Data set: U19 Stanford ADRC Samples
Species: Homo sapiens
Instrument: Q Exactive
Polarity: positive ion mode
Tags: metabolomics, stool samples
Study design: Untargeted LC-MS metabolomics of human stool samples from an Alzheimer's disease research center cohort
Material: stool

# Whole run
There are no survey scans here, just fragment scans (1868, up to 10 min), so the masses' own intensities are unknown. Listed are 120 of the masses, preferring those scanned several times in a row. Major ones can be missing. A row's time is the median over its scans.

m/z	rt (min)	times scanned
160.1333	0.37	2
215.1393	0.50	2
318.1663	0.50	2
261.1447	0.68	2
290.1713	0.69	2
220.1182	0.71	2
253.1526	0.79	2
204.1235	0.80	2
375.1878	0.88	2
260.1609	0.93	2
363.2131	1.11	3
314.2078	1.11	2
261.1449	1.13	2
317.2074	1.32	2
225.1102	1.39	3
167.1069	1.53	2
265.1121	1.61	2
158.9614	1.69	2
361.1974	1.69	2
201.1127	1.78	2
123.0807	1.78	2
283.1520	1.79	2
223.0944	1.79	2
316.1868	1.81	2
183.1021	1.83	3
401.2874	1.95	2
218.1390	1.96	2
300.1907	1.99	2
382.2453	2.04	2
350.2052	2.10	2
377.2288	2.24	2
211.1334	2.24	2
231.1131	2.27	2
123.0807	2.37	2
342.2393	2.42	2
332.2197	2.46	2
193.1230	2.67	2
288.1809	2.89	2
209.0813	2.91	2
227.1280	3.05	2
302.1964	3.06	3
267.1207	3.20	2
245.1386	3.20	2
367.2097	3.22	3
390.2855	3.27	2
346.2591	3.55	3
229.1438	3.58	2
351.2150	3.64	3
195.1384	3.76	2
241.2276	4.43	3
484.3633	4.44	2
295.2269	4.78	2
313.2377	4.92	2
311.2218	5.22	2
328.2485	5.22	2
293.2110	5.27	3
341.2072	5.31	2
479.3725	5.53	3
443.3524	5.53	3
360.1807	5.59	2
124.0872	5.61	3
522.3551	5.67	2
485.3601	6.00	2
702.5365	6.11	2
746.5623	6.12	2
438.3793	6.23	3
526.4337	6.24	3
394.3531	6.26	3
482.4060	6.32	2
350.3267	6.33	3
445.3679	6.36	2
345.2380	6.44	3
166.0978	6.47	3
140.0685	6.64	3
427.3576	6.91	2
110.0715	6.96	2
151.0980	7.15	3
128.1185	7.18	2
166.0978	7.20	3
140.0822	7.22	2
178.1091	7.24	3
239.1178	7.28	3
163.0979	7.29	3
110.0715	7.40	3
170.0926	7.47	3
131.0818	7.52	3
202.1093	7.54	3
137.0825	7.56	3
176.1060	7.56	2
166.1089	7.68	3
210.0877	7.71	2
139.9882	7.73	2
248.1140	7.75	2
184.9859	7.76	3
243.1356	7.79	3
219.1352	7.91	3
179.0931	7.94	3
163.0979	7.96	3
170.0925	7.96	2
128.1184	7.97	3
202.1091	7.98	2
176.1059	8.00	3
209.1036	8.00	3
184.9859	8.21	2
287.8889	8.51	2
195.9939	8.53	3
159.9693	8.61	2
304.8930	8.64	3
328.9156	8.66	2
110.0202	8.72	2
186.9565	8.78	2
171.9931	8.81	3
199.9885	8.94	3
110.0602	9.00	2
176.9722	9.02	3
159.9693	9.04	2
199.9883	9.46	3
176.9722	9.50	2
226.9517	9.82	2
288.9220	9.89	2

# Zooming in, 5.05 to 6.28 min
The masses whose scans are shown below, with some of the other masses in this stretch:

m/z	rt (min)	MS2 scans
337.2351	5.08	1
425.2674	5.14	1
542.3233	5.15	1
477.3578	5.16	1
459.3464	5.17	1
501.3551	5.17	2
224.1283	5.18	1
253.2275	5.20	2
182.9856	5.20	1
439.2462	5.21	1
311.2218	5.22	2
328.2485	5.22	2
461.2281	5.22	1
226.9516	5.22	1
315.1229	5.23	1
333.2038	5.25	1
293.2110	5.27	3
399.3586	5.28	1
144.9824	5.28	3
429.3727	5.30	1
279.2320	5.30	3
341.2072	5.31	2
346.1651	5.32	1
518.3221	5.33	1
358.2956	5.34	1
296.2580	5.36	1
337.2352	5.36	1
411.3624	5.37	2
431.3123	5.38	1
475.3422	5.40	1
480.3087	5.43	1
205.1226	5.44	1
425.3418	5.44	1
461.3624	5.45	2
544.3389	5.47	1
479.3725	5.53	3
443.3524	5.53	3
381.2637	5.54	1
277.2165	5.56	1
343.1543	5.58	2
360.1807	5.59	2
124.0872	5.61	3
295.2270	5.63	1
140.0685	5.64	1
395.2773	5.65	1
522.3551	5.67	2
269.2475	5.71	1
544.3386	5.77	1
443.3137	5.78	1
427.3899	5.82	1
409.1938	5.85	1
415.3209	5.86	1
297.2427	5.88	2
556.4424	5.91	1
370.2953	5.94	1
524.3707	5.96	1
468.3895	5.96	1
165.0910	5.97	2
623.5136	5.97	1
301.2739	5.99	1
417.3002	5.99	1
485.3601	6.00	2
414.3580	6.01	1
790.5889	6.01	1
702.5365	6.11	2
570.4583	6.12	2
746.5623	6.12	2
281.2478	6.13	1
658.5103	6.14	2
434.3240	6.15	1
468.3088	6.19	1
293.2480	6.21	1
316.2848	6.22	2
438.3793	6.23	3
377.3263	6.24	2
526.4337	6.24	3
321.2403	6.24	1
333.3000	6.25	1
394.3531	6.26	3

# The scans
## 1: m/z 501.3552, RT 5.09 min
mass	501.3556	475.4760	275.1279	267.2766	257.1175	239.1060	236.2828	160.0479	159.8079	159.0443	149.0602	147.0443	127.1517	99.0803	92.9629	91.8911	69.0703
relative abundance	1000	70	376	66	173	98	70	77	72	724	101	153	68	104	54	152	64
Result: Tentative composition C29H50NaO5+. A better scan would help confirm this. Confidence 0.73.
Ranked candidates for C29H50O5 [M+Na]+:
  2-[2-(2-hexadecoxyethoxy)ethoxy]ethyl benzoate, CCCCCCCCCCCCCCCCOCCOCCOCCOC(=O)c1ccccc1, p=0.31
  none of these, p=0.69
Peak assignments:
  69.0703 C5H9+
  99.0803 C6H11O+
  147.0443 C9H7O2+
  149.0602 C9H9O2+
  159.0443 C10H7O2+
  501.3556 C29H50NaO5+ precursor

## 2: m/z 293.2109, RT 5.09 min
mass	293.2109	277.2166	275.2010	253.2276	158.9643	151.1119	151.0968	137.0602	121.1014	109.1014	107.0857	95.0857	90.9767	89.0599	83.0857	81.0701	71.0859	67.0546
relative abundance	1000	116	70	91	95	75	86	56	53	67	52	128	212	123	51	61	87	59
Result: Tentative composition C18H29O3+. Confidence 0.59.
Peak assignments:
  67.0546 C5H7+
  71.0859 C5H11+
  81.0701 C6H9+
  83.0857 C6H11+
  95.0857 C7H11+
  107.0857 C8H11+
  109.1014 C8H13+
  121.1014 C9H13+
  137.0602 C8H9O2+
  151.1119 C10H15O+
  275.2010 C18H27O2+ (loss of H2O)
  293.2109 C18H29O3+ precursor

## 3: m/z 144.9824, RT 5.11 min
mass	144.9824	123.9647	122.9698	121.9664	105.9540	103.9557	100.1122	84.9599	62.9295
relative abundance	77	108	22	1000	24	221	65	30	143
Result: Likely inorganic or metal-containing ion. Confidence 0.80.

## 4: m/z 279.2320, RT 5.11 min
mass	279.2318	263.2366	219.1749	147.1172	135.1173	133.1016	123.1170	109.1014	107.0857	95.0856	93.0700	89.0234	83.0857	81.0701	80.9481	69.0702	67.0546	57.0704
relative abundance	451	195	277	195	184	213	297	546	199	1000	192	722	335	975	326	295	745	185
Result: Composition C18H31O2+; not identified further. Confidence 1.00. Class: Fatty Acyls.
Peak assignments:
  57.0704 C4H9+
  67.0546 C5H7+
  69.0702 C5H9+
  81.0701 C6H9+
  83.0857 C6H11+
  93.0700 C7H9+
  95.0856 C7H11+
  107.0857 C8H11+
  109.1014 C8H13+
  123.1170 C9H15+
  133.1016 C10H13+
  135.1173 C10H15+
  147.1172 C11H15+
  219.1749 C15H23O+ (loss of C3H8O)
  279.2318 C18H31O2+ precursor

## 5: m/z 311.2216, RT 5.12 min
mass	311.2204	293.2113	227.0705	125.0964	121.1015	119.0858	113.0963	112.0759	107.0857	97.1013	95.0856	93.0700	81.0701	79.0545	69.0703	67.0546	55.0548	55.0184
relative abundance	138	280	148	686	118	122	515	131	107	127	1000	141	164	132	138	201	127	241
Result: Composition C18H31O4+; not identified further. Confidence 1.00.
Peak assignments:
  55.0184 C3H3O+
  55.0548 C4H7+
  67.0546 C5H7+
  69.0703 C5H9+
  79.0545 C6H7+
  81.0701 C6H9+
  93.0700 C7H9+
  95.0856 C7H11+
  97.1013 C7H13+
  107.0857 C8H11+
  113.0963 C7H13O+
  119.0858 C9H11+
  121.1015 C9H13+
  125.0964 C8H13O+
  293.2113 C18H29O3+ (loss of H2O)
  311.2204 C18H31O4+ precursor

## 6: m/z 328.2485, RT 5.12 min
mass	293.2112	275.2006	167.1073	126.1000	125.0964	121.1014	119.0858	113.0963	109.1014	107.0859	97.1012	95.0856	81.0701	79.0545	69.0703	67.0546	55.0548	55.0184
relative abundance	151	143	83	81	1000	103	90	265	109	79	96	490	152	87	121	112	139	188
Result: Composition C18H34NO4+; not identified further. Confidence 1.00. Class: Fatty Acyls.
Peak assignments:
  55.0184 C3H3O+
  55.0548 C4H7+
  67.0546 C5H7+
  69.0703 C5H9+
  79.0545 C6H7+
  81.0701 C6H9+
  95.0856 C7H11+
  97.1012 C7H13+
  107.0859 C8H11+
  109.1014 C8H13+
  113.0963 C7H13O+
  119.0858 C9H11+
  121.1014 C9H13+
  125.0964 C8H13O+
  167.1073 C10H15O2+
  275.2006 C18H27O2+ (loss of 2 H2O + NH3)
  293.2112 C18H29O3+ (loss of H2O + NH3)

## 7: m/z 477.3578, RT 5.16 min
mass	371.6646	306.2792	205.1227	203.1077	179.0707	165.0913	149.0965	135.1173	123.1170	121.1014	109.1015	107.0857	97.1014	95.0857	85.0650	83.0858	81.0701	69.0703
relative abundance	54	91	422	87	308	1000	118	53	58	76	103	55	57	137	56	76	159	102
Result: Composition C29H49O5+; not identified further. Confidence 1.00. Class: Prenol lipids.
Peak assignments:
  69.0703 C5H9+
  81.0701 C6H9+
  83.0858 C6H11+
  85.0650 C5H9O+
  95.0857 C7H11+
  97.1014 C7H13+
  107.0857 C8H11+
  109.1015 C8H13+
  121.1014 C9H13+
  123.1170 C9H15+
  135.1173 C10H15+
  149.0965 C10H13O+
  165.0913 C10H13O2+
  179.0707 C10H11O3+
  203.1077 C13H15O2+
  205.1227 C13H17O2+

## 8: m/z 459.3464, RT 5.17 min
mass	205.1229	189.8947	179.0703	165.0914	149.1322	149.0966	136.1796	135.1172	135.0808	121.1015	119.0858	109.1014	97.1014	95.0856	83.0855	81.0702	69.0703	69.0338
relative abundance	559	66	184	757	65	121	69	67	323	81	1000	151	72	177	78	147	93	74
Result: Low-mass fragments fit 165.0914 C10H13O2+, 149.0966 C10H13O+, 135.1172 C10H15+, 135.0808 C9H11O+, 121.1015 C9H13+, 119.0858 C9H11+, 109.1014 C8H13+, 97.1014 C7H13+, 95.0856 C7H11+, 83.0855 C6H11+, 81.0702 C6H9+, 69.0703 C5H9+, 69.0338 C4H5O+. Candidate ion formulas, none certain: C29H47O4+, score 0.44.

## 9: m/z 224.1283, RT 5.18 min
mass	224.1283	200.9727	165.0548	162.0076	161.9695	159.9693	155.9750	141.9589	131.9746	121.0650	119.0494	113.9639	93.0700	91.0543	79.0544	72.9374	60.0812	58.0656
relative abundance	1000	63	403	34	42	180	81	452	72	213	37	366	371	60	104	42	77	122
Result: Composition C12H18NO3+; not identified further. Confidence 1.00.
Peak assignments:
  58.0656 C3H8N+
  60.0812 C3H10N+
  79.0544 C6H7+
  91.0543 C7H7+
  93.0700 C7H9+
  119.0494 C8H7O+
  121.0650 C8H9O+
  165.0548 C9H9O3+ (loss of C3H9N)
  224.1283 C12H18NO3+ precursor

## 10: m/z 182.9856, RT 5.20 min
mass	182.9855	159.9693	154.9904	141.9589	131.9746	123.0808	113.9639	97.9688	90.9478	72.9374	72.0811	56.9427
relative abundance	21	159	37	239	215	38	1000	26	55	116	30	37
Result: Likely inorganic or metal-containing ion. Confidence 0.80.

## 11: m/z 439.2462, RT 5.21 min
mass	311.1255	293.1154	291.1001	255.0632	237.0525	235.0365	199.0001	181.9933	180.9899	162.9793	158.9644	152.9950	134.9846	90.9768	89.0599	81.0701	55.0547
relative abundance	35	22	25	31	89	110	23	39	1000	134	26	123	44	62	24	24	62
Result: Ion C20H40O8P+, likely [M+H]+ of C20H39O8P; structure open. Confidence 0.78.
Ranked candidates for C20H39O8P [M+H]+:
  CCCCOC(=O)C(CC(=O)OCCCCO)P(=O)(OCCCC)OCCCC (in silico), p=0.12
  CCCCOC(=O)C(CC(=O)OCC(O)CC)P(=O)(OCCCC)OCCCC (in silico), p=0.03
  none of these, p=0.85
Peak assignments:
  55.0547 C4H7+
  134.9846 C3H4O4P+
  152.9950 C3H6O5P+
  162.9793 C4H4O5P+
  180.9899 C4H6O6P+
  235.0365 C8H12O6P+
  237.0525 C8H14O6P+

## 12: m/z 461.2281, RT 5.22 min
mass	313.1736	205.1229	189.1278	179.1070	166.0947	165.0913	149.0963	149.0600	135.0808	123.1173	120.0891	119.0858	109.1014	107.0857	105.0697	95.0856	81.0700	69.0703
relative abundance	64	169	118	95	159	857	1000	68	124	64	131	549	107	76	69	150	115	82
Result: Comes out with scan 11, and the two masses fit one molecule, C20H39O8P, as [M+H]+ there and [M+Na]+ here. So this ion is probably C20H39NaO8P+.
Peak assignments:
  69.0703 C5H9+
  81.0700 C6H9+
  95.0856 C7H11+
  105.0697 C8H9+
  107.0857 C8H11+
  109.1014 C8H13+
  119.0858 C9H11+
  123.1173 C9H15+
  135.0808 C9H11O+
  149.0600 C9H9O2+
  149.0963 C10H13O+
  165.0913 C10H13O2+
  179.1070 C11H15O2+
  189.1278 C13H17O+
  205.1229 C13H17O2+

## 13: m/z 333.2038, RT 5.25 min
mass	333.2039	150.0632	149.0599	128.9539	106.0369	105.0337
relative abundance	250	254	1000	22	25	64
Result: Composition C18H30NaO4+; not identified further. Another ion of the same compound would help confirm this. Confidence 0.98.
Peak assignments:
  105.0337 C7H5O+
  149.0599 C9H9O2+
  333.2039 C18H30NaO4+ precursor

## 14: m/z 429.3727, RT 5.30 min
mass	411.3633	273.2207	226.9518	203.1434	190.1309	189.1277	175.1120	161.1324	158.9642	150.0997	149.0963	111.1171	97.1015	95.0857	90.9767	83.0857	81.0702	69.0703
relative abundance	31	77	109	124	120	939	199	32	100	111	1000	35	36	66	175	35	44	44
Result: Composition C29H49O2+; not identified further. Confidence 1.00. Class: Prenol lipids.
Ranked candidates for C29H48O2 [M+H]+:
  CC(C)=CCCC(C)CCCC(C)CCCC1(C)CCc2c(C)c(O)c(C)c(C)c2O1, p=0.09
  Cc1cc(C)c2c(c1C)OC(C)(CCCC(C)CCCC(C)CCCC1(C)CO1)CC2 (in silico), p=0.06
  Cc1cc(C)c2c(c1C)OC(C)(CCCC(C)CCCC(C)CCCC(C)C=O)CC2 (in silico), p=0.04
  none of these, p=0.81
Peak assignments:
  69.0703 C5H9+
  81.0702 C6H9+
  95.0857 C7H11+
  149.0963 C10H13O+
  175.1120 C12H15O+
  189.1277 C13H17O+
  203.1434 C14H19O+

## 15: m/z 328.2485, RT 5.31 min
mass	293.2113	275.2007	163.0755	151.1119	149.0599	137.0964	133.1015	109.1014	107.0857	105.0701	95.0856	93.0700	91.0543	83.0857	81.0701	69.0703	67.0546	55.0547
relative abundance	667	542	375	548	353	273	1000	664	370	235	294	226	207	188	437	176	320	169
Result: Composition C18H34NO4+; not identified further. Confidence 1.00.
Peak assignments:
  55.0547 C4H7+
  67.0546 C5H7+
  69.0703 C5H9+
  81.0701 C6H9+
  83.0857 C6H11+
  91.0543 C7H7+
  93.0700 C7H9+
  95.0856 C7H11+
  105.0701 C8H9+
  107.0857 C8H11+
  109.1014 C8H13+
  133.1015 C10H13+
  137.0964 C9H13O+
  149.0599 C9H9O2+
  151.1119 C10H15O+
  163.0755 C10H11O2+
  275.2007 C18H27O2+ (loss of 2 H2O + NH3)
  293.2113 C18H29O3+ (loss of H2O + NH3)

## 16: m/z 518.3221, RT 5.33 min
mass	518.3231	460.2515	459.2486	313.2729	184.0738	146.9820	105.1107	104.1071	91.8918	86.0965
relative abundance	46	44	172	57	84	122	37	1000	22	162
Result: C24H50NO7P, seen as [M+Na]+: LPC 16:0. Branching and the place of the chain on the backbone are not determined.
Peak assignments:
  86.0965 C5H12N+
  104.1071 C5H14NO+
  146.9820 C2H5NaO4P+
  459.2486 C21H41NaO7P+ (loss of C3H9N)
  518.3231 C24H50NNaO7P+ precursor

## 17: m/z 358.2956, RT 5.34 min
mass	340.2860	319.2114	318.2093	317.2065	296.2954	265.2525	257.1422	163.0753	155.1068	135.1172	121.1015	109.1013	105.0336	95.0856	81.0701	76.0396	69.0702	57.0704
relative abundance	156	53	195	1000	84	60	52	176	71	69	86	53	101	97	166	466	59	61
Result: Composition C20H40NO4+; not identified further. Some main peaks are unassigned, so the spectrum may be mixed.

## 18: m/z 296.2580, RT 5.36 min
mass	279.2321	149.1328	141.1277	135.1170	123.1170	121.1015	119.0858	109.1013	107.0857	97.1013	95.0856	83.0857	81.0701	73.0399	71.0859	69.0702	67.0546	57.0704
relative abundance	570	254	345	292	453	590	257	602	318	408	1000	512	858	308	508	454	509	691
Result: Composition C18H34NO2+; not identified further. Confidence 1.00.
Peak assignments:
  57.0704 C4H9+
  67.0546 C5H7+
  69.0702 C5H9+
  71.0859 C5H11+
  81.0701 C6H9+
  83.0857 C6H11+
  95.0856 C7H11+
  97.1013 C7H13+
  107.0857 C8H11+
  109.1013 C8H13+
  119.0858 C9H11+
  121.1015 C9H13+
  123.1170 C9H15+
  135.1170 C10H15+
  141.1277 C9H17O+
  149.1328 C11H17+
  279.2321 C18H31O2+ (loss of NH3)

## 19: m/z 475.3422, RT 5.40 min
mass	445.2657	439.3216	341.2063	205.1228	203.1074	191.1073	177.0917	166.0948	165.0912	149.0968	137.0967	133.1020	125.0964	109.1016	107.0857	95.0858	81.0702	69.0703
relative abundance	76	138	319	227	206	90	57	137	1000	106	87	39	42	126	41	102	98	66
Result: Ion C29H47O5+, likely [M+H]+ of C29H46O5; structure open. Confidence 0.74. Class: Prenol lipids.
Peak assignments:
  69.0703 C5H9+
  81.0702 C6H9+
  95.0858 C7H11+
  107.0857 C8H11+
  109.1016 C8H13+
  125.0964 C8H13O+
  137.0967 C9H13O+
  149.0968 C10H13O+
  165.0912 C10H13O2+
  177.0917 C11H13O2+
  191.1073 C12H15O2+
  203.1074 C13H15O2+
  205.1228 C13H17O2+
  439.3216 C29H43O3+ (loss of 2 H2O)

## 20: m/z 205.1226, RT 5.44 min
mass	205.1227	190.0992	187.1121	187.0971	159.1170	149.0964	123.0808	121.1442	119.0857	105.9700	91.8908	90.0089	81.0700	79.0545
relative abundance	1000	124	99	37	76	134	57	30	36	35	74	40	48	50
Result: Composition C13H17O2+; not identified further. Confidence 0.96.
Peak assignments:
  79.0545 C6H7+
  81.0700 C6H9+
  119.0857 C9H11+ (loss of C4H6O2)
  123.0808 C8H11O+ (loss of C5H6O)
  149.0964 C10H13O+ (loss of C3H4O)
  159.1170 C12H15+ (loss of CH2O2)
  187.1121 C13H15O+ (loss of H2O)
  190.0992 C12H14O2+•
  205.1227 C13H17O2+ precursor

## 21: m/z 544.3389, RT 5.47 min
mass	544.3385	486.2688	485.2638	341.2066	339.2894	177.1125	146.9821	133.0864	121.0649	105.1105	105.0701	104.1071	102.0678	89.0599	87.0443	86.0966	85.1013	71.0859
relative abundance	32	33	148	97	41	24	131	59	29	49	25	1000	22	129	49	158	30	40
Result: Tentatively the lipid LPC 18:1 (C26H52NO7P, [M+Na]+). Confidence 0.65.
Peak assignments:
  71.0859 C5H11+
  86.0966 C5H12N+
  87.0443 C4H7O2+
  104.1071 C5H14NO+
  146.9821 C2H5NaO4P+
  339.2894 C21H39O3+
  485.2638 C23H43NaO7P+ (loss of C3H9N)
  544.3385 C26H52NNaO7P+ precursor

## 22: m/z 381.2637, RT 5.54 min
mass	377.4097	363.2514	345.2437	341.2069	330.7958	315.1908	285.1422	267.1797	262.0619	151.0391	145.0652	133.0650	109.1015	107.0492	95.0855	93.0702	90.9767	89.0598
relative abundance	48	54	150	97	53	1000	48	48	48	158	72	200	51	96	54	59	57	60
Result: Ion C22H37O5+, likely [M+H]+ of C22H36O5; structure open. Some main peaks are unassigned, so the spectrum may be mixed.

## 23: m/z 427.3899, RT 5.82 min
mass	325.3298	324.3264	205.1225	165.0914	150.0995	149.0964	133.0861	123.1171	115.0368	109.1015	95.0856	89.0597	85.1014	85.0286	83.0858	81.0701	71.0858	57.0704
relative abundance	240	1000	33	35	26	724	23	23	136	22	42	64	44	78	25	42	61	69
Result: Tentatively carboxymethyl-dimethyl-[3-(octadecanoylamino)propyl]azanium, CCCCCCCCCCCCCCCCCC(=O)NCCC[N+](C)(C)CC(=O)[O-] or a related isomer (C25H50N2O3, [M+H]+). Confidence 0.54. Class: Carboxylic acids and derivatives.
Peak assignments:
  57.0704 C4H9+
  71.0858 C5H11+
  81.0701 C6H9+
  85.0286 C4H5O2+
  85.1014 C6H13+
  95.0856 C7H11+
  149.0964 C10H13O+
  324.3264 C21H42NO+

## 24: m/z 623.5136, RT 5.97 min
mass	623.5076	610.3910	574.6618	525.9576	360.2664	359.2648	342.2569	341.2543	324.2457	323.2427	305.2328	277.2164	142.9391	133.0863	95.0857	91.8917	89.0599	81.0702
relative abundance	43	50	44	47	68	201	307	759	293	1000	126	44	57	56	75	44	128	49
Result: Low-mass fragments fit 133.0863 C6H13O3+, 95.0857 C7H11+, 89.0599 C4H9O2+.

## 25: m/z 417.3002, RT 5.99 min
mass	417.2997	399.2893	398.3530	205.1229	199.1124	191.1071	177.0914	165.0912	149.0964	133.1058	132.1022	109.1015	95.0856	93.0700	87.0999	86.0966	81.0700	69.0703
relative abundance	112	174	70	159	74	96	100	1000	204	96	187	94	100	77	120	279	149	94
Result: Precursor ion composition C26H41O4+; no structure assigned.
Peak assignments:
  69.0703 C5H9+
  81.0700 C6H9+
  93.0700 C7H9+
  95.0856 C7H11+
  109.1015 C8H13+
  149.0964 C10H13O+
  165.0912 C10H13O2+
  177.0914 C11H13O2+
  191.1071 C12H15O2+
  199.1124 C14H15O+
  205.1229 C13H17O2+
  399.2893 C26H39O3+ (loss of H2O)
  417.2997 C26H41O4+ precursor

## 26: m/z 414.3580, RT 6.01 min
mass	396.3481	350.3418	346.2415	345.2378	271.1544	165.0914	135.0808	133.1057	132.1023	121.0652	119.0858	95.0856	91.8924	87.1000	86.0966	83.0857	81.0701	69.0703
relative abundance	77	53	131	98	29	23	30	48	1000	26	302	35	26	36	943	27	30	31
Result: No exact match. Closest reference: 3-hydroxyhexadecanoyl leucine, CCCCCCCCCCCCCC(O)CC(=O)NC(CC(C)C)C(=O)O ([M+H]+ 386.3265), shifted by +28.0313 (+C2H4). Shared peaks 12, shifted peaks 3. Likely C24H47NO4, observed as [M+H]+. Most simply C2H4 more (chain two carbons longer, or two methyls), position undetermined. The formula is firmer than the structure.
Peak assignments:
  69.0703 C5H9+
  81.0701 C6H9+
  83.0857 C6H11+
  86.0966 C5H12N+
  95.0856 C7H11+
  132.1023 C6H14NO2+
  350.3418 C23H44NO+ (loss of CH2O2 + H2O)
  396.3481 C24H46NO3+ (loss of H2O)

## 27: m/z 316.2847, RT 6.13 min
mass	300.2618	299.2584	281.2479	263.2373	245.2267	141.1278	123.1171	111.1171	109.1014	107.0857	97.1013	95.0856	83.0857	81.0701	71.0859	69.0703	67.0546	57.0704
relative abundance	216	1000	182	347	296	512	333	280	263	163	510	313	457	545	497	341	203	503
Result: Composition C18H38NO3+; not identified further. Confidence 1.00.
Peak assignments:
  57.0704 C4H9+
  67.0546 C5H7+
  69.0703 C5H9+
  71.0859 C5H11+
  81.0701 C6H9+
  83.0857 C6H11+
  95.0856 C7H11+
  97.1013 C7H13+
  107.0857 C8H11+
  109.1014 C8H13+
  111.1171 C8H15+
  123.1171 C9H15+
  141.1278 C9H17O+
  245.2267 C18H29+
  263.2373 C18H31O+ (loss of 2 H2O + NH3)
  281.2479 C18H33O2+ (loss of H2O + NH3)
  299.2584 C18H35O3+ (loss of NH3)

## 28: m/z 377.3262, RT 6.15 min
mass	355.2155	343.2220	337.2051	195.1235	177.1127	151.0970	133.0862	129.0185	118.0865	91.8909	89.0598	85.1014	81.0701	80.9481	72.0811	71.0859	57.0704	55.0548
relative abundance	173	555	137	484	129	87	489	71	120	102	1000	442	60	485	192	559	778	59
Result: Ion C21H45O5+, likely [M+H]+ of C21H44O5; structure open. Confidence 0.96. Class: Organooxygen compounds.
Ranked candidates for C21H44O5 [M+H]+:
  2-[2-[2-(2-tridecoxyethoxy)ethoxy]ethoxy]ethanol, CCCCCCCCCCCCCOCCOCCOCCOCCO, p=0.50
  2-[2-[2-[2-(11-methyldodecoxy)ethoxy]ethoxy]ethoxy]ethanol, CC(C)CCCCCCCCCCOCCOCCOCCOCCO, p=0.03
  none of these, p=0.47
Peak assignments:
  55.0548 C4H7+
  57.0704 C4H9+
  71.0859 C5H11+
  81.0701 C6H9+
  85.1014 C6H13+
  151.0970 C6H15O4+
  195.1235 C8H19O5+

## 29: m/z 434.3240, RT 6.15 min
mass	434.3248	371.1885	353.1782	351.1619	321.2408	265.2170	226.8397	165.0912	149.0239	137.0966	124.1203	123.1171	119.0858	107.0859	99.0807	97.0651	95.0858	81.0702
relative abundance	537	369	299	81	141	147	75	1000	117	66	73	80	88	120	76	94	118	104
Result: Ion C24H45NNaO4+, likely [M+Na]+ of C24H45NO4; structure open. Confidence 0.82. Class: Carboxylic acids and derivatives. Another ion of the same compound would help confirm this.
Peak assignments:
  81.0702 C6H9+
  95.0858 C7H11+
  97.0651 C6H9O+
  99.0807 C6H11O+
  107.0859 C8H11+
  119.0858 C9H11+
  123.1171 C9H15+
  137.0966 C9H13O+
  165.0912 C10H13O2+
  265.2170 C17H29O2+
  321.2408 C18H34NaO3+
  434.3248 C24H45NNaO4+ precursor

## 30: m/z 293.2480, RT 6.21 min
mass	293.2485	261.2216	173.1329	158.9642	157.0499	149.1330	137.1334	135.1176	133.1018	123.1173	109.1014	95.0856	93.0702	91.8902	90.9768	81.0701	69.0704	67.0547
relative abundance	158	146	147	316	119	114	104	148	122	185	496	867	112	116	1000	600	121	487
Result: Composition C19H33O2+; not identified further. Confidence 1.00.
Peak assignments:
  67.0547 C5H7+
  69.0704 C5H9+
  81.0701 C6H9+
  93.0702 C7H9+
  95.0856 C7H11+
  109.1014 C8H13+
  123.1173 C9H15+
  133.1018 C10H13+
  135.1176 C10H15+
  137.1334 C10H17+
  149.1330 C11H17+
  261.2216 C18H29O+ (loss of CH4O)
  293.2485 C19H33O2+ precursor

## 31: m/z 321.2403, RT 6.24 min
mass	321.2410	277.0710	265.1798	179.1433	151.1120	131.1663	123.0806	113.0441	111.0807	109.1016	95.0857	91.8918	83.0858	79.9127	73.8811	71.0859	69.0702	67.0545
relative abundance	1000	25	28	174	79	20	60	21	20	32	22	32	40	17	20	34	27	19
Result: Ion C18H34NaO3+, likely [M+Na]+ of C18H34O3; structure open. Confidence 0.91. Class: Fatty Acyls. Another ion of the same compound would help confirm this.
Peak assignments:
  67.0545 C5H7+
  69.0702 C5H9+
  71.0859 C5H11+
  83.0858 C6H11+
  95.0857 C7H11+
  109.1016 C8H13+
  111.0807 C7H11O+
  123.0806 C8H11O+
  151.1120 C10H15O+
  179.1433 C12H19O+
  321.2410 C18H34NaO3+ precursor

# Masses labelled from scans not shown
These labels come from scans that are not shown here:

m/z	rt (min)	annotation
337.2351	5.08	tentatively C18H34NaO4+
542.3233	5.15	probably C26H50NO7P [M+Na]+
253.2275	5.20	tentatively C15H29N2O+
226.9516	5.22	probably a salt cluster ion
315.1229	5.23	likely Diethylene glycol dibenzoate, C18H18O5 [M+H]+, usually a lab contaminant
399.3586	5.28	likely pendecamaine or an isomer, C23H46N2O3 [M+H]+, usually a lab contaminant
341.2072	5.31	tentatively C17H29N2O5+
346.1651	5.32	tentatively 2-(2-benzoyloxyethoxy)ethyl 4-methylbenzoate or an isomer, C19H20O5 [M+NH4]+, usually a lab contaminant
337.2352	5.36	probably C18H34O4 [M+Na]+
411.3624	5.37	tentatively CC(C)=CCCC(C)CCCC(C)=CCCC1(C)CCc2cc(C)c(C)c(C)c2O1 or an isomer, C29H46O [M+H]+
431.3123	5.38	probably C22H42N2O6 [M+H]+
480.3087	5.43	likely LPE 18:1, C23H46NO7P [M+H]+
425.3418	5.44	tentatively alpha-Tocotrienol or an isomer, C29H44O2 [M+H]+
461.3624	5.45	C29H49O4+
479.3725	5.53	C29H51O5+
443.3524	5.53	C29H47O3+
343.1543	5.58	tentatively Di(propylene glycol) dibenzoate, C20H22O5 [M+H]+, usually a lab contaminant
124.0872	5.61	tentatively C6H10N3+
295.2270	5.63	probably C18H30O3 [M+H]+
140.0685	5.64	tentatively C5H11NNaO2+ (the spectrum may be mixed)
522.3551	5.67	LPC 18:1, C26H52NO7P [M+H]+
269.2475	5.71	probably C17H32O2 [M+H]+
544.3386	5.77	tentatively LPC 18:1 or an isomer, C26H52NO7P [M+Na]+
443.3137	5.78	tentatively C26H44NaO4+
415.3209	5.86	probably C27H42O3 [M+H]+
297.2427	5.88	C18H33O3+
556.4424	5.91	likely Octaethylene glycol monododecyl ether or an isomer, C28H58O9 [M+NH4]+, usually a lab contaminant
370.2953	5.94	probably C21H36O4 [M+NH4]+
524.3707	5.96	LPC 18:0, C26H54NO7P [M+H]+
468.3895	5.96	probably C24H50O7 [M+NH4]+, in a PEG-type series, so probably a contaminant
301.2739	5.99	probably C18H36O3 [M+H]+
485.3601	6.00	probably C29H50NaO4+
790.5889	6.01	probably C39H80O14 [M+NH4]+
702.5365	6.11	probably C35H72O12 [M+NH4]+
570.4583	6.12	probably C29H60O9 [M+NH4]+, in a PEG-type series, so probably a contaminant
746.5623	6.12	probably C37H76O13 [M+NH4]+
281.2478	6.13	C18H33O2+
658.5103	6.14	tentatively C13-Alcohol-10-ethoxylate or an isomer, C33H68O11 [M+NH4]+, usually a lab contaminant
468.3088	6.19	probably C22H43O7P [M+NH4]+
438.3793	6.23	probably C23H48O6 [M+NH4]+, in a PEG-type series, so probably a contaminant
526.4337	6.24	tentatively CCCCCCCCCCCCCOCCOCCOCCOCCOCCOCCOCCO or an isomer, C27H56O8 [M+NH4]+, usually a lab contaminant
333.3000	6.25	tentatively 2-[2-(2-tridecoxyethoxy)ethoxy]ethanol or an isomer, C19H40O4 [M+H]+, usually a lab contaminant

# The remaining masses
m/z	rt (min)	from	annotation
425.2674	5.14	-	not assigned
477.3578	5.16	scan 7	C29H49O5+
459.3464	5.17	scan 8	not assigned
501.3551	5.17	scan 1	tentatively C29H50NaO5+
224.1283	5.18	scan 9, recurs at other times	C12H18NO3+ (perhaps background, or a peak's tail)
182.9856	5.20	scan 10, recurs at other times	probably an inorganic or metal-containing ion (perhaps background, or a peak's tail)
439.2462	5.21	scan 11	probably C20H39O8P [M+H]+
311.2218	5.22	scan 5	C18H31O4+
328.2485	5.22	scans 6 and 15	C18H34NO4+
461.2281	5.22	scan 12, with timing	probably [M+Na]+ of the molecule that gives 439.2462 (C20H39O8P)
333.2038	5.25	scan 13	probably C18H30NaO4+
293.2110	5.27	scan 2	tentatively C18H29O3+
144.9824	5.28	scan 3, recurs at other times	probably an inorganic or metal-containing ion (perhaps background, or a peak's tail)
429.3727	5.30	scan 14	C29H49O2+
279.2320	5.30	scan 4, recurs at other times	C18H31O2+ (perhaps background, or a peak's tail)
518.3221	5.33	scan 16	putatively LPC 16:0, C24H50NO7P [M+Na]+
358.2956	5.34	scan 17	probably C20H40NO4+ (the spectrum may be mixed)
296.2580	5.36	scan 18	C18H34NO2+
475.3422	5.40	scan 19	probably C29H46O5 [M+H]+
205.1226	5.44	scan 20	C13H17O2+
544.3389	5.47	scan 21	tentatively LPC 18:1, C26H52NO7P [M+Na]+
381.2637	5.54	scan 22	probably C22H36O5 [M+H]+ (the spectrum may be mixed)
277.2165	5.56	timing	probably [M+H-H2O]+ of the molecule that gives 295.2270 (C18H30O3)
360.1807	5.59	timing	probably [M+NH4]+ of the molecule that gives 343.1543 (tentatively Di(propylene glycol) dibenzoate), usually a lab contaminant
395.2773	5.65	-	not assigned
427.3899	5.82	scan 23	tentatively carboxymethyl-dimethyl-[3-(octadecanoylamino)propyl]azanium or an isomer, C25H50N2O3 [M+H]+, usually a lab contaminant
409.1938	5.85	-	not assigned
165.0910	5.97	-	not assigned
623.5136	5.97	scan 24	not assigned
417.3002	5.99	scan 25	C26H41O4+
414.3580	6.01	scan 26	probably C24H47NO4 [M+H]+
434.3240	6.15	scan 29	probably C24H45NO4 [M+Na]+
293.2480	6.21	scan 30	C19H33O2+
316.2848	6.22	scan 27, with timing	probably [M+NH4]+ of the molecule that gives 321.2403 (C18H34O3)
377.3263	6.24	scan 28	probably C21H44O5 [M+H]+
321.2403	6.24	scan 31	probably C18H34O3 [M+Na]+
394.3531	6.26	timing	probably [M+NH4]+ of the molecule that gives 377.3263 (C21H44O5)

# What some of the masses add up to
- At 5.21 min, 2 masses probably come from one molecule, C20H39O8P: 439.2462 [M+H]+ and 461.2281 [M+Na]+.
- At 5.58 min, 2 masses probably come from one molecule, tentatively Di(propylene glycol) dibenzoate (C20H22O5), usually a lab contaminant: 343.1543 [M+H]+ and 360.1807 [M+NH4]+.
- At 5.63 min, 2 masses probably come from one molecule, C18H30O3: 295.2270 [M+H]+ and 277.2165 [M+H-H2O]+.
- At 6.24 min, 2 masses probably come from one molecule, C21H44O5: 377.3263 [M+H]+ and 394.3531 [M+NH4]+.
- At 6.24 min, 2 masses probably come from one molecule, C18H34O3: 321.2403 [M+Na]+ and 316.2848 [M+NH4]+.